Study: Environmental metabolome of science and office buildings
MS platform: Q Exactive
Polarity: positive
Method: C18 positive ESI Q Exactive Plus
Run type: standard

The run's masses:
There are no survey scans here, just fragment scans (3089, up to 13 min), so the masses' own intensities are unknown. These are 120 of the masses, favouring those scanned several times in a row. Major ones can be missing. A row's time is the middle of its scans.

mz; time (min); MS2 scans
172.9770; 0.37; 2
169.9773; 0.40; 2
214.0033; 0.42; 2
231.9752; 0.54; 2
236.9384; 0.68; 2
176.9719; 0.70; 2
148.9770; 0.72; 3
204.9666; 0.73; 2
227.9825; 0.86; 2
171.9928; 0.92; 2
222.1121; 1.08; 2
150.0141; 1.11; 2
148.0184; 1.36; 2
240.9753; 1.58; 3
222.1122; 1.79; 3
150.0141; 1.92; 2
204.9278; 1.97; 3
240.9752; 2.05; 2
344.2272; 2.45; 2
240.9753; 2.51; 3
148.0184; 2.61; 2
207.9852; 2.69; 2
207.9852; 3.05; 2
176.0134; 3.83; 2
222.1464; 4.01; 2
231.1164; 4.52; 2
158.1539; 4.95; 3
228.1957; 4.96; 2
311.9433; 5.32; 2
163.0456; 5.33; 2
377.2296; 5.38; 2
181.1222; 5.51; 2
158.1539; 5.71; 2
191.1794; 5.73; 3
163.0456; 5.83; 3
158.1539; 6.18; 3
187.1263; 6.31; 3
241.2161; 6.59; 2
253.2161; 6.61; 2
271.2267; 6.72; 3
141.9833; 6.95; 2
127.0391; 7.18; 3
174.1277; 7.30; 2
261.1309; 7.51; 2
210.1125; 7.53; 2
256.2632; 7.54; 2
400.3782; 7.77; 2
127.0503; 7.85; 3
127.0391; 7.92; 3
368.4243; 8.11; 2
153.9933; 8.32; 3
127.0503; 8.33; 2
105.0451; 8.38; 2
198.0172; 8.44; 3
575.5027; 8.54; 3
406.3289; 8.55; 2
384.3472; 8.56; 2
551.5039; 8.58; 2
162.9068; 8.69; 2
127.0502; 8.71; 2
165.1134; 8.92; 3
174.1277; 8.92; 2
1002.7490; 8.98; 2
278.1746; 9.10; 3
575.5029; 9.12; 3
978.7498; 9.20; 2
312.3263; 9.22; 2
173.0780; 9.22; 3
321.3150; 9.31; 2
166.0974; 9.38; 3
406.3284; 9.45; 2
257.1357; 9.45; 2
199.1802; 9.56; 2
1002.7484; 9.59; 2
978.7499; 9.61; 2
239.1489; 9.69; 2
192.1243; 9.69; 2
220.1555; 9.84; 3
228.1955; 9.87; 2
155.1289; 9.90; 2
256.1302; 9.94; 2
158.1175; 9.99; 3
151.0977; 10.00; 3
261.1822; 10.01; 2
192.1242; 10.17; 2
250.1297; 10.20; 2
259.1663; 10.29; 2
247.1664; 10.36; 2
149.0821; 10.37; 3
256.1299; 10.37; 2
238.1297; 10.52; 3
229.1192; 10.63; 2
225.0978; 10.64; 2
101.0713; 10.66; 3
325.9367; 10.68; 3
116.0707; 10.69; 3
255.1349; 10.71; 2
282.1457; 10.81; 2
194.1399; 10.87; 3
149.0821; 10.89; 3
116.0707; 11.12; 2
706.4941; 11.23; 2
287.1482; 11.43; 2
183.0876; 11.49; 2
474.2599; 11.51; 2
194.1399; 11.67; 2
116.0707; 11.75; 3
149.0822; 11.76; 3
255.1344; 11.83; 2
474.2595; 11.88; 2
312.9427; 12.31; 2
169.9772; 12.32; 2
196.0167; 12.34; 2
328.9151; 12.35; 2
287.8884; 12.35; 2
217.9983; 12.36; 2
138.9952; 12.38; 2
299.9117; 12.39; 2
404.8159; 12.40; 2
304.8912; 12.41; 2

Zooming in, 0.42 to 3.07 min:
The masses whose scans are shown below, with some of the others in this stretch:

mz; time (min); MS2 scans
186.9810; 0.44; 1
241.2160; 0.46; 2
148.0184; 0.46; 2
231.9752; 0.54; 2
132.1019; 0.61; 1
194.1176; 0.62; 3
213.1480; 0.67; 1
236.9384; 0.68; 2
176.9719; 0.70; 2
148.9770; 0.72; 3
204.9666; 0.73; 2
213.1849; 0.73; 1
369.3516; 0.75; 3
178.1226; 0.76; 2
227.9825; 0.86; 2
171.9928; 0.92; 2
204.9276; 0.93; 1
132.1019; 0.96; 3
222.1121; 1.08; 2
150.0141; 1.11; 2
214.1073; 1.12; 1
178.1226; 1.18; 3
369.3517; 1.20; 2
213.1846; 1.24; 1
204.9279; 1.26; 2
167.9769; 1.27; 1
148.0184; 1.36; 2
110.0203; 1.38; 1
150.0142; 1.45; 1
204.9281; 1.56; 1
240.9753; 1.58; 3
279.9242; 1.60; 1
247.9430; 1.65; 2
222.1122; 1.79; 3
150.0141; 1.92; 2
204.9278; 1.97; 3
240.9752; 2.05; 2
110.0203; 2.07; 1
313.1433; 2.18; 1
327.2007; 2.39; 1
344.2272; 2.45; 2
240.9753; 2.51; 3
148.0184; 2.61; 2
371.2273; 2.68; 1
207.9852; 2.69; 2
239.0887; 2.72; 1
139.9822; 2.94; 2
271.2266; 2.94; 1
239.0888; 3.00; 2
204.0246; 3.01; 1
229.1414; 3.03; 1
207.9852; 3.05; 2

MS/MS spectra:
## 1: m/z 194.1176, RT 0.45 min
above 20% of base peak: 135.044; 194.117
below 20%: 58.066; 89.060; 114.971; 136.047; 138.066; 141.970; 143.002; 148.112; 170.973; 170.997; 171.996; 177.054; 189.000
The ion is C11H16NO2+. Estimated probability 0.99.
Peaks: m/z 194.117 C11H16NO2+ (precursor); m/z 148.112 C10H14N+ (CH2O2 lost); m/z 135.044 C8H7O2+ (C3H9N lost); m/z 58.066 C3H8N+
Chance of each structure: 4-[2-(methylamino)propyl]benzoic acid, CNC(C)Cc1ccc(C(=O)O)cc1 as [M+H]+ (6%); 3,4-Methylenedioxy-N-methylamphetamine (MDMA), CNC(C)Cc1ccc2c(c1)OCO2 as [M+H]+ (6%); (4-carboxyphenyl)methyl-trimethylazanium, C[N+](C)(C)Cc1ccc(C(=O)O)cc1 as [M]+ (5%); none of these (83%)

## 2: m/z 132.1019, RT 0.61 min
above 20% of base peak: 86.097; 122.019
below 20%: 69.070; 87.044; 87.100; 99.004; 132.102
Likely formula C6H13NO2 ([M+H]+, ion C6H14NO2+). Estimated probability 0.98. Likely class: Carboxylic acids and derivatives.
Peaks: m/z 132.102 C6H14NO2+ (precursor); m/z 87.044 C4H7O2+ (C2H7N lost); m/z 86.097 C5H12N+ (CH2O2 lost); m/z 69.070 C5H9+ (CH5NO2 lost)
Chance of each structure for C6H13NO2 [M+H]+: Leucine, CC(C)CC(N)C(=O)O (30%); Isoleucine, CCC(C)C(N)C(=O)O (13%); Norleucine, CCCCC(N)C(=O)O (3%); none of these (54%)

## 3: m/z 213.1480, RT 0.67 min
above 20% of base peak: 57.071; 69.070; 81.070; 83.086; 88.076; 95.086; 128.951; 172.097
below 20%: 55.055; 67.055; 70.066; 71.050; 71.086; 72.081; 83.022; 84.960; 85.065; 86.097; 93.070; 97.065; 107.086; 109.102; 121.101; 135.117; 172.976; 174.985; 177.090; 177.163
By mass alone: 135.117 C10H15+, 121.101 C9H13+, 109.102 C8H13+, 107.086 C8H11+, 97.065 C6H9O+, 95.086 C7H11+, 93.070 C7H9+, 85.065 C5H9O+, 83.086 C6H11+, 81.070 C6H9+, 71.086 C5H11+, 71.050 C4H7O+, 69.070 C5H9+, 67.055 C5H7+, 57.071 C4H9+, 55.055 C4H7+.

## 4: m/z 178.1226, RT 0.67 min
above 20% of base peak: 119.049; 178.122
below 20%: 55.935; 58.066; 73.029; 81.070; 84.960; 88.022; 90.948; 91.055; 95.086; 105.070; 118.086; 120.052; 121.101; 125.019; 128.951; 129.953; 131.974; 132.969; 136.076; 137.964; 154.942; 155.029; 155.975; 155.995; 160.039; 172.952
Likely formula C11H15NO ([M+H]+, ion C11H16NO+). Estimated probability 0.91.
Peaks: m/z 178.122 C11H16NO+ (precursor); m/z 136.076 C8H10NO+ (C3H6 lost); m/z 121.101 C9H13+ (C2H3NO lost); m/z 119.049 C8H7O+ (C3H9N lost); m/z 105.070 C8H9+ (C3H7NO lost); m/z 95.086 C7H11+ (C4H5NO lost); m/z 91.055 C7H7+ (C4H9NO lost); m/z 81.070 C6H9+ (C5H7NO lost); m/z 58.066 C3H8N+

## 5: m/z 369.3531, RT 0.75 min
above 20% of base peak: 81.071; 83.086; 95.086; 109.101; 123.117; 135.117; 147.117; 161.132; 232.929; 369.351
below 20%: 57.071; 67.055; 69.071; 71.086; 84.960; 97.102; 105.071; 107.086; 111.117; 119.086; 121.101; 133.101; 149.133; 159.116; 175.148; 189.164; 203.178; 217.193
The ion is C27H45+. Estimated probability 1.00.
Peaks: m/z 369.351 C27H45+ (precursor); m/z 189.164 C14H21+; m/z 175.148 C13H19+; m/z 161.132 C12H17+; m/z 159.116 C12H15+; m/z 149.133 C11H17+; m/z 147.117 C11H15+; m/z 135.117 C10H15+; m/z 133.101 C10H13+; m/z 123.117 C9H15+; m/z 121.101 C9H13+; m/z 119.086 C9H11+; m/z 111.117 C8H15+; m/z 109.101 C8H13+; m/z 107.086 C8H11+; m/z 105.071 C8H9+; m/z 97.102 C7H13+; m/z 95.086 C7H11+; m/z 83.086 C6H11+; m/z 81.071 C6H9+; m/z 71.086 C5H11+; m/z 69.071 C5H9+; m/z 67.055 C5H7+; m/z 57.071 C4H9+
Chance of each structure: Cholestan-3-One, CC(C)CCCC(C)C1CCC2C3CCC4CC(=O)CCC4(C)C3CCC12C as [M+H-H2O]+ (18%); 5-beta-cholestan-3-beta,6-beta-diol, CC(C)CCCC(C)C1CCC2C3CC(O)C4CC(O)CCC4(C)C3CCC12C as [M+H-2H2O]+ (7%); 5beta-cholestane-3alpha,7alpha-diol, CC(C)CCCC(C)C1CCC2C3C(O)CC4CC(O)CCC4(C)C3CCC12C as [M+H-2H2O]+ (6%); 5alpha-Hydroxycholesterol, CC(C)CCCC(C)C1CCC2C3CCC4(O)CC(O)CCC4(C)C3CCC12C as [M+H-2H2O]+ (6%); CC(C)CCCC(C)C1CCC2C3CCC4CC(O)CC(O)C4(C)C3CCC12C as [M+H-2H2O]+ (5%); none of these (58%)

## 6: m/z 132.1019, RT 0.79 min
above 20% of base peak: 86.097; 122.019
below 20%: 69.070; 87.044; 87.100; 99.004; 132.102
Likely formula C6H13NO2 ([M+H]+, ion C6H14NO2+). Estimated probability 0.98.
Peaks: m/z 132.102 C6H14NO2+ (precursor); m/z 87.044 C4H7O2+ (C2H7N lost); m/z 86.097 C5H12N+ (CH2O2 lost); m/z 69.070 C5H9+ (CH5NO2 lost)
Chance of each structure for C6H13NO2 [M+H]+: Leucine, CC(C)CC(N)C(=O)O (30%); Isoleucine, CCC(C)C(N)C(=O)O (13%); Norleucine, CCCCC(N)C(=O)O (3%); none of these (54%)

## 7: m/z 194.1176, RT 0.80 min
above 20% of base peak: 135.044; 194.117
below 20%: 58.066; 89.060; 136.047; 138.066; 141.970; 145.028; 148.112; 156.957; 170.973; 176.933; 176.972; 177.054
The ion is C11H16NO2+. Estimated probability 0.99.
Peaks: m/z 194.117 C11H16NO2+ (precursor); m/z 148.112 C10H14N+ (CH2O2 lost); m/z 135.044 C8H7O2+ (C3H9N lost); m/z 58.066 C3H8N+
Chance of each structure: 4-[2-(methylamino)propyl]benzoic acid, CNC(C)Cc1ccc(C(=O)O)cc1 as [M+H]+ (6%); 3,4-Methylenedioxy-N-methylamphetamine (MDMA), CNC(C)Cc1ccc2c(c1)OCO2 as [M+H]+ (6%); (4-carboxyphenyl)methyl-trimethylazanium, C[N+](C)(C)Cc1ccc(C(=O)O)cc1 as [M]+ (5%); none of these (83%)

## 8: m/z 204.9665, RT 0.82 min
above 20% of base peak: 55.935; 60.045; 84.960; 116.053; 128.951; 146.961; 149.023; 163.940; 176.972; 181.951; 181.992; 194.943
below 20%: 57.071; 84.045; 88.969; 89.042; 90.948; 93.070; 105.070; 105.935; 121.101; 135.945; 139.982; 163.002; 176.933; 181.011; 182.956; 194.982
Likely inorganic or metal-containing ion. Estimated probability 0.80.

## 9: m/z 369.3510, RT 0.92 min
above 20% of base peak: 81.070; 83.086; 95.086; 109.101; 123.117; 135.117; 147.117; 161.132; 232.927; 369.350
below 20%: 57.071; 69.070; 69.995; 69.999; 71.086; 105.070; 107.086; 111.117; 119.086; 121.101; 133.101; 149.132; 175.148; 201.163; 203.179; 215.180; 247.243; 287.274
The ion is C27H45+. Estimated probability 1.00. Likely class: Steroids and steroid derivatives.
Peaks: m/z 369.350 C27H45+ (precursor); m/z 287.274 C21H35+ (C6H10 lost); m/z 247.243 C18H31+; m/z 215.180 C16H23+; m/z 203.179 C15H23+; m/z 175.148 C13H19+; m/z 161.132 C12H17+; m/z 149.132 C11H17+; m/z 147.117 C11H15+; m/z 135.117 C10H15+; m/z 133.101 C10H13+; m/z 123.117 C9H15+; m/z 121.101 C9H13+; m/z 119.086 C9H11+; m/z 111.117 C8H15+; m/z 109.101 C8H13+; m/z 107.086 C8H11+; m/z 105.070 C8H9+; m/z 95.086 C7H11+; m/z 83.086 C6H11+; m/z 81.070 C6H9+; m/z 71.086 C5H11+; m/z 69.070 C5H9+; m/z 57.071 C4H9+

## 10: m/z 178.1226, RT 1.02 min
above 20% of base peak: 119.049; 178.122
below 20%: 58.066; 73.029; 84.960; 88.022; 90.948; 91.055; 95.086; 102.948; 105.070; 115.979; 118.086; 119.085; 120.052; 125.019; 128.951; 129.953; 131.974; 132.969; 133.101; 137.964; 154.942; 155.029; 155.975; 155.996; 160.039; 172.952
Likely formula C11H15NO ([M+H]+, ion C11H16NO+). Estimated probability 0.95.
Peaks: m/z 178.122 C11H16NO+ (precursor); m/z 133.101 C10H13+ (CH3NO lost); m/z 119.085 C9H11+ (C2H5NO lost); m/z 119.049 C8H7O+ (C3H9N lost); m/z 105.070 C8H9+ (C3H7NO lost); m/z 95.086 C7H11+ (C4H5NO lost); m/z 91.055 C7H7+ (C4H9NO lost); m/z 58.066 C3H8N+

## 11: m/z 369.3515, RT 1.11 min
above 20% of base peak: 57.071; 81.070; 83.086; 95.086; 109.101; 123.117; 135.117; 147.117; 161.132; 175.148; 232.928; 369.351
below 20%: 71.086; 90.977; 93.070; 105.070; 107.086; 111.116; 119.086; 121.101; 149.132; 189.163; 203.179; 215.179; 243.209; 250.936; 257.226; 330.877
The ion is C27H45+. Estimated probability 1.00. Likely class: Steroids and steroid derivatives.
Peaks: m/z 369.351 C27H45+ (precursor); m/z 257.226 C19H29+; m/z 203.179 C15H23+; m/z 189.163 C14H21+; m/z 175.148 C13H19+; m/z 161.132 C12H17+; m/z 149.132 C11H17+; m/z 147.117 C11H15+; m/z 135.117 C10H15+; m/z 123.117 C9H15+; m/z 121.101 C9H13+; m/z 119.086 C9H11+; m/z 109.101 C8H13+; m/z 107.086 C8H11+; m/z 105.070 C8H9+; m/z 95.086 C7H11+; m/z 93.070 C7H9+; m/z 83.086 C6H11+; m/z 81.070 C6H9+; m/z 71.086 C5H11+; m/z 57.071 C4H9+

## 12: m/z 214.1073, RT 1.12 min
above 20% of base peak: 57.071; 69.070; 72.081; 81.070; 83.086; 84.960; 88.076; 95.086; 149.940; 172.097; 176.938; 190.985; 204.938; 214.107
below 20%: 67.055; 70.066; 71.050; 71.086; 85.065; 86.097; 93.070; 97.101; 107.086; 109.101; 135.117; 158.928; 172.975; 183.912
The ion is C10H16NO4+. Estimated probability 0.96.
Peaks: m/z 214.107 C10H16NO4+ (precursor); m/z 172.097 C8H14NO3+ (C2H2O lost); m/z 109.101 C8H13+; m/z 107.086 C8H11+; m/z 97.101 C7H13+; m/z 95.086 C7H11+; m/z 93.070 C7H9+; m/z 85.065 C5H9O+; m/z 83.086 C6H11+; m/z 81.070 C6H9+; m/z 71.086 C5H11+; m/z 71.050 C4H7O+; m/z 69.070 C5H9+; m/z 67.055 C5H7+; m/z 57.071 C4H9+

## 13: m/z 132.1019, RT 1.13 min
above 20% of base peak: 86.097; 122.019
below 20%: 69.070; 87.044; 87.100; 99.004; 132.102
Likely formula C6H13NO2 ([M+H]+, ion C6H14NO2+). Estimated probability 0.98. Likely class: Carboxylic acids and derivatives.
Peaks: m/z 132.102 C6H14NO2+ (precursor); m/z 87.044 C4H7O2+ (C2H7N lost); m/z 86.097 C5H12N+ (CH2O2 lost); m/z 69.070 C5H9+ (CH5NO2 lost)
Chance of each structure for C6H13NO2 [M+H]+: Leucine, CC(C)CC(N)C(=O)O (30%); Isoleucine, CCC(C)C(N)C(=O)O (13%); Norleucine, CCCCC(N)C(=O)O (3%); none of these (54%)

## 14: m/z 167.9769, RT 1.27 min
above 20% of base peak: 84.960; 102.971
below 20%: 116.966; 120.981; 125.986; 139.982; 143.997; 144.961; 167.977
Likely inorganic or metal-containing ion. Estimated probability 0.80.

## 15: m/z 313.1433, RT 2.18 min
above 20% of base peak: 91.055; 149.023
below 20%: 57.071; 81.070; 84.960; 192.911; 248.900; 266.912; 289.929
Tentatively Benzyl butyl phthalate, CCCCOC(=O)c1ccccc1C(=O)OCc1ccccc1 or a related isomer (C19H20O4, [M+H]+). Estimated probability 0.51.
Peaks: m/z 149.023 C8H5O3+; m/z 91.055 C7H7+; m/z 81.070 C6H9+; m/z 57.071 C4H9+

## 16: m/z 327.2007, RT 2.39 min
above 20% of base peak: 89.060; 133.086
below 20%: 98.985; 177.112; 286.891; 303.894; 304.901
[M+H]+ of C14H30O8, probably heptaethylene glycol, OCCOCCOCCOCCOCCOCCOCCO. Estimated probability 0.78.
Peaks: m/z 177.112 C8H17O4+ (piece *CCOCCOCCOCCO); m/z 133.086 C6H13O3+ (piece *CCOCCOCCO); m/z 89.060 C4H9O2+ (piece *CCOCCO)
Chance of each structure for C14H30O8 [M+H]+: heptaethylene glycol, OCCOCCOCCOCCOCCOCCOCCO (78%); none of these (22%)

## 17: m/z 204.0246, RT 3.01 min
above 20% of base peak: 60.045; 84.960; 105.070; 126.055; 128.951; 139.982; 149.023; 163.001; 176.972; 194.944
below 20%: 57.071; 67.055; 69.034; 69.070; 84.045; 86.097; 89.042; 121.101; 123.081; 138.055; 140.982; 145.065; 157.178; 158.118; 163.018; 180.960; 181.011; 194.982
Unassigned.

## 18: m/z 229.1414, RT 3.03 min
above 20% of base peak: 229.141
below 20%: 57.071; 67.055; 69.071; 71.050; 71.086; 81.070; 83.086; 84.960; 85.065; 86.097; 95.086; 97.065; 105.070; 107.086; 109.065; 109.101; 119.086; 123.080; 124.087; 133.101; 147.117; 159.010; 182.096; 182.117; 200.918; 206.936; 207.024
By mass alone: 124.087 C6H10N3+, 86.097 C5H12N+, 71.086 C5H11+, 57.071 C4H9+. Commonly read as 86.097 (leucine or isoleucine immonium), though other structures fit.

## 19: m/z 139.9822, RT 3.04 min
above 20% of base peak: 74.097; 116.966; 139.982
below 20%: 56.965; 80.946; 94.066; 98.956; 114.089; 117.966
Likely inorganic or metal-containing ion. Estimated probability 0.80.

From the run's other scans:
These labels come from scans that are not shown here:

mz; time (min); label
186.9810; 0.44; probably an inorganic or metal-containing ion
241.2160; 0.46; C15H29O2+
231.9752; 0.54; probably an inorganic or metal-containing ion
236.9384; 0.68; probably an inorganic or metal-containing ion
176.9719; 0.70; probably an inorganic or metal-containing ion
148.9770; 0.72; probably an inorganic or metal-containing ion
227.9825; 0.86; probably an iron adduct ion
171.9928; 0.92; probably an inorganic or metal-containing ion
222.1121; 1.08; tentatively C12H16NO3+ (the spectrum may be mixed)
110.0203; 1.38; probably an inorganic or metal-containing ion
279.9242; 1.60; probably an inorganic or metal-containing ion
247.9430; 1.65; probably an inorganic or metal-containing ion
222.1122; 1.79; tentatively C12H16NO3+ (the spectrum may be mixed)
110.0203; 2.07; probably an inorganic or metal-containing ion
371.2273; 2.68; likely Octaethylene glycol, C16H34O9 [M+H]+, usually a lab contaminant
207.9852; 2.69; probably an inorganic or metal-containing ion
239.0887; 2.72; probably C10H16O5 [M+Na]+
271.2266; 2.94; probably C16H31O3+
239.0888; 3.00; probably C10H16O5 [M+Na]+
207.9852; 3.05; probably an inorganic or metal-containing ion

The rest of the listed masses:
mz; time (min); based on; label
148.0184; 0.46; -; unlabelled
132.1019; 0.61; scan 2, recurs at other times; probably C6H13NO2 [M+H]+ (perhaps background, or a peak's tail)
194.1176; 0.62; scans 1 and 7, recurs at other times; C11H16NO2+ (perhaps background, or a peak's tail)
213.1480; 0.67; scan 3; unlabelled
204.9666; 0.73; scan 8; probably an inorganic or metal-containing ion
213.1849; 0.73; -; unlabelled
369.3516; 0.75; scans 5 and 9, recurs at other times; C27H45+ (perhaps background, or a peak's tail)
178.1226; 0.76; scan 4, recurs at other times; probably C11H15NO [M+H]+ (perhaps background, or a peak's tail)
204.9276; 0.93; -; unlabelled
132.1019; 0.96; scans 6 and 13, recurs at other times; probably C6H13NO2 [M+H]+ (perhaps background, or a peak's tail)
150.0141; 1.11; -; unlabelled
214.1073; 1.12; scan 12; C10H16NO4+
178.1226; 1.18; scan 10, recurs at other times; probably C11H15NO [M+H]+ (perhaps background, or a peak's tail)
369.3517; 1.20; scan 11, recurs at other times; C27H45+ (perhaps background, or a peak's tail)
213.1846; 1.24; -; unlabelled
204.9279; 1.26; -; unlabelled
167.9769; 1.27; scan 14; probably an inorganic or metal-containing ion
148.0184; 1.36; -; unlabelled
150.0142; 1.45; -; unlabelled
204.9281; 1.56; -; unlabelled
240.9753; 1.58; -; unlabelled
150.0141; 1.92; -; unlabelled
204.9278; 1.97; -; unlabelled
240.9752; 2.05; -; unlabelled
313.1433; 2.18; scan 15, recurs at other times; tentatively Benzyl butyl phthalate or an isomer, C19H20O4 [M+H]+, usually a lab contaminant (perhaps background, or a peak's tail)
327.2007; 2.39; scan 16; likely heptaethylene glycol, C14H30O8 [M+H]+, usually a lab contaminant
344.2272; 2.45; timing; probably [M+NH4]+ of the molecule that gives 327.2007 (likely heptaethylene glycol), usually a lab contaminant
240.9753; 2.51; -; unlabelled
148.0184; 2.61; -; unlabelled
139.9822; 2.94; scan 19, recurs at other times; probably an inorganic or metal-containing ion (perhaps background, or a peak's tail)
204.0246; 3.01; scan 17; unlabelled
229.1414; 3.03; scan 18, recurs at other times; unlabelled (perhaps background, or a peak's tail)

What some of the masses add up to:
- At 2.39 min, 2 masses probably come from one molecule, likely heptaethylene glycol (C14H30O8), usually a lab contaminant: 327.2007 [M+H]+ and 344.2272 [M+NH4]+.